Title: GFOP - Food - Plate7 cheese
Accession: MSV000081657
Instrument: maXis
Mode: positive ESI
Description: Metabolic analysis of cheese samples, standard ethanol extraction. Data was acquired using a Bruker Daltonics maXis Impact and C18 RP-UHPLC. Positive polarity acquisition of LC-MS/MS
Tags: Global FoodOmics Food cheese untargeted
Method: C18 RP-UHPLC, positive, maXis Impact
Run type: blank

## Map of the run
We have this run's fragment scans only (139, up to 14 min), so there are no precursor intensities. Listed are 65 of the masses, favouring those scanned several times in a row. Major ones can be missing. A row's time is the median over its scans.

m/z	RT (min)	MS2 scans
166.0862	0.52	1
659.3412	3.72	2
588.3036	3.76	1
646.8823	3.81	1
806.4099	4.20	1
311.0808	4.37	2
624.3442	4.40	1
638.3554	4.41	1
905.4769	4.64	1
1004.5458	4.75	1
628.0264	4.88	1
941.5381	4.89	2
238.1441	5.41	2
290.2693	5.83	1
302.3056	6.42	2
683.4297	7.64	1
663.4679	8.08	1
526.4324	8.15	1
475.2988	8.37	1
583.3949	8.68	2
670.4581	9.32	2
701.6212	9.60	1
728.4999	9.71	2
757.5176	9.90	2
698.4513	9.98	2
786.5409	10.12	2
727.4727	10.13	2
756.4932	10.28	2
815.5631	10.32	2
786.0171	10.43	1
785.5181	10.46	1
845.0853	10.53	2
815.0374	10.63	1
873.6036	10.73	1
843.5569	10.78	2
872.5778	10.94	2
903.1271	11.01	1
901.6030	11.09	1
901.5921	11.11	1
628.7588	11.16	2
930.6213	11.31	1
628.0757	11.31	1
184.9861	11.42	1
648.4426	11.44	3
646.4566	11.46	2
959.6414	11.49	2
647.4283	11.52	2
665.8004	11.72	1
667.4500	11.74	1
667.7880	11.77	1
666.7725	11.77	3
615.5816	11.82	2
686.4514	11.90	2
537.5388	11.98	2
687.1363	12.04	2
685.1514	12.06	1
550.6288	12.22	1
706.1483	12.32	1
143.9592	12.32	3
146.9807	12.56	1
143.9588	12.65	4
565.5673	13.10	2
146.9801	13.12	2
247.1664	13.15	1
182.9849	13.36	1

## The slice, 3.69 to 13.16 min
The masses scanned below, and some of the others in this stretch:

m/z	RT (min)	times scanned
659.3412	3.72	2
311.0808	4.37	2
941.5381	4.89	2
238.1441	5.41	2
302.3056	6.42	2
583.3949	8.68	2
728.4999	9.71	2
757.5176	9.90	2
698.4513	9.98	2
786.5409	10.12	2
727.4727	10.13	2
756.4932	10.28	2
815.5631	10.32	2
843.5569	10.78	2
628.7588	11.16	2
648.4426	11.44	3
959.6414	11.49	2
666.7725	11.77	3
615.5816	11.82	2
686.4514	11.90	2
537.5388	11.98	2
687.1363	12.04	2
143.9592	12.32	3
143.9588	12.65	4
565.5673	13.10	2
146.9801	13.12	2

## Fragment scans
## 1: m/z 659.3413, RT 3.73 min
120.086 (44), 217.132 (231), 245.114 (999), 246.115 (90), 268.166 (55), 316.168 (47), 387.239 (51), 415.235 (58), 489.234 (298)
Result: Tentatively CC(NC(=O)C(N)C(C)C)C(=O)N1CCCC1C(=O)NC(Cc1ccccc1)C(=O)N1CCCC1C(=O)NC(CCC(=O)O)C(=O)O or a related isomer (C32H46N6O9, [M+H]+). Estimated probability 0.51.
Possible structures for C32H46N6O9 [M+H]+ (probability):
  CC(NC(=O)C(N)C(C)C)C(=O)N1CCCC1C(=O)NC(Cc1ccccc1)C(=O)N1CCCC1C(=O)NC(CCC(=O)O)C(=O)O 35%
  CC(N)C(=O)NC(C(=O)N1CCCC1C(=O)NC(Cc1ccccc1)C(=O)N1CCCC1C(=O)NC(CCC(=O)O)C(=O)O)C(C)C (in silico) 6%
  not listed 59%
Fragment ions:
  268.166: C13H22N3O3+
  489.234: C24H33N4O7+

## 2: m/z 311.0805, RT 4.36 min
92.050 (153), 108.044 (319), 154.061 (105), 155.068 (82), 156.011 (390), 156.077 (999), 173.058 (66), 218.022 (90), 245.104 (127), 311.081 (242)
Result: [M+H]+ of C12H14N4O4S, probably Sulfadimethoxine, COc1cc(NS(=O)(=O)c2ccc(N)cc2)nc(OC)n1. Estimated probability 0.79.
Possible structures for C12H14N4O4S [M+H]+ (probability):
  Sulfadimethoxine, COc1cc(NS(=O)(=O)c2ccc(N)cc2)nc(OC)n1 79%
  sulphamoprine, COc1cc(OC)nc(NS(=O)(=O)c2ccc(N)cc2)n1 9%
  Sulfadoxine, COc1ncnc(NS(=O)(=O)c2ccc(N)cc2)c1OC 5%
  not listed 7%
Fragment ions:
  92.050: C6H6N+ (*c1ccc(N)cc1)
  108.044: C6H6NO+
  154.061: C6H8N3O2+ (*Nc1cc(OC)nc(OC)n1)
  156.011: C6H6NO2S+ (*S(=O)(=O)c1ccc(N)cc1)
  156.077: C6H10N3O2+ (*Nc1cc(OC)nc(OC)n1)
  218.022: C6H8N3O4S+ (*S(=O)(=O)Nc1cc(OC)nc(OC)n1)
  245.104: C12H13N4O2+ (H2O2S lost)
  311.081: precursor

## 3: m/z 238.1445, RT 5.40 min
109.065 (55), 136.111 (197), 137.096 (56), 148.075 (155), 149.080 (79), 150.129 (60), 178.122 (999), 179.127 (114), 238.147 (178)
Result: C13H20NO3+; most likely C13H19NO3 as [M+H]+. No structure assigned. Estimated probability 0.85.
Fragment ions:
  109.065: C7H9O+
  137.096: C9H13O+
  148.075: C9H10NO+ (C4H10O2 lost)
  178.122: C11H16NO+ (C2H4O2 lost)

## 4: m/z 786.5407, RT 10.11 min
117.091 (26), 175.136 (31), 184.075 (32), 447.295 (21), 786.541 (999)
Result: Ion formula probably C46H77NO7P+. A better scan would help confirm this. Estimated probability 0.72.
Fragment ions:
  117.091: C6H13O2+
  175.136: C12H17N+•
  184.075: C12H10NO+
  786.541: precursor

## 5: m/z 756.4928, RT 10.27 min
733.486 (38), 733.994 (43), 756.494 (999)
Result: Ion formula probably C44H71NO7P+. A better scan would help confirm this.

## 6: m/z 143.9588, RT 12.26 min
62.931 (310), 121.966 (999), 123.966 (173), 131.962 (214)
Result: Likely inorganic or metal-containing ion. Estimated probability 0.80.

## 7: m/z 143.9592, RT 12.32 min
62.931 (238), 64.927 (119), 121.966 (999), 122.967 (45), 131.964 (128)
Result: Likely inorganic or metal-containing ion. Estimated probability 0.80.

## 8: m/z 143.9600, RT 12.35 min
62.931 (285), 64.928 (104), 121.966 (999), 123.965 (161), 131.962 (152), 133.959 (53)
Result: Likely inorganic or metal-containing ion. Estimated probability 0.80.

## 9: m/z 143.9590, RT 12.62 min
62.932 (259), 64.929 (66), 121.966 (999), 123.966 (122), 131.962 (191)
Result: Likely inorganic or metal-containing ion. Estimated probability 0.80.

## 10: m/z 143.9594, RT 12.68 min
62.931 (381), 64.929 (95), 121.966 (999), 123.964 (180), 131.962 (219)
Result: Likely inorganic or metal-containing ion. Estimated probability 0.80.

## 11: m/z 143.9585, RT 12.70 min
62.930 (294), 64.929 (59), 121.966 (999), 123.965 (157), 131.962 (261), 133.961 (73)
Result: Likely inorganic or metal-containing ion. Estimated probability 0.80.

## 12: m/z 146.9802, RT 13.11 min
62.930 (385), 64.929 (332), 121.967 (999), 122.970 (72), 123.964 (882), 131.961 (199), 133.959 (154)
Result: Likely inorganic or metal-containing ion. Estimated probability 0.80.

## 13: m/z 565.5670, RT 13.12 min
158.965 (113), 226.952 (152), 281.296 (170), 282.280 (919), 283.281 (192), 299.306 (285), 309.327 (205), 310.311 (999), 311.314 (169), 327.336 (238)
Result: Tentatively N-[2-(hexadecanoylamino)ethyl]octadecanamide, CCCCCCCCCCCCCCCCCC(=O)NCCNC(=O)CCCCCCCCCCCCCCC or a related isomer (C36H72N2O2, [M+H]+). Estimated probability 0.58. Class: Fatty Acyls.
Fragment ions:
  281.296: C18H37N2+
  282.280: C18H36NO+
  299.306: C18H39N2O+
  309.327: C20H41N2+
  310.311: C20H40NO+
  327.336: C20H43N2O+

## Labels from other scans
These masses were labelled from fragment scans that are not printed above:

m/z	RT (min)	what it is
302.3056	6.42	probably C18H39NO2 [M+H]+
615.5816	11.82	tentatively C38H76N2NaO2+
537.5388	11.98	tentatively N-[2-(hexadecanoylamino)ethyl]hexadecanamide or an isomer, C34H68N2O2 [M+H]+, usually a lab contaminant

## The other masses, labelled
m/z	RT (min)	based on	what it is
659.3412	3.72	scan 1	tentatively CC(NC(=O)C(N)C(C)C)C(=O)N1CCCC1C(=O)NC(Cc1ccccc1)C(=O)N1CCCC1C(=O)NC(CCC(=O)O)C(=O)O or an isomer, C32H46N6O9 [M+H]+
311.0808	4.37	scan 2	likely Sulfadimethoxine, C12H14N4O4S [M+H]+, often an added standard
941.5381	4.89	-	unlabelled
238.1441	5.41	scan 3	probably C13H19NO3 [M+H]+
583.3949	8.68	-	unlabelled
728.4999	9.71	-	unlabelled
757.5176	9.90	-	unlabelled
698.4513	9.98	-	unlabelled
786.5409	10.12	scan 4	tentatively C46H77NO7P+
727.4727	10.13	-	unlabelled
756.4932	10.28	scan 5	tentatively C44H71NO7P+
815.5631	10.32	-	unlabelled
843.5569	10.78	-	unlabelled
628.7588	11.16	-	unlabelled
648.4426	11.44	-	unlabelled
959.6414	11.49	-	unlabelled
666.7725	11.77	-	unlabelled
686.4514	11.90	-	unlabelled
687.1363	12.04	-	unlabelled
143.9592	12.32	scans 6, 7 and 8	probably an inorganic or metal-containing ion
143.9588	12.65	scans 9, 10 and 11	probably an inorganic or metal-containing ion
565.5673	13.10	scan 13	tentatively N-[2-(hexadecanoylamino)ethyl]octadecanamide or an isomer, C36H72N2O2 [M+H]+, usually a lab contaminant
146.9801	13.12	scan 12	probably an inorganic or metal-containing ion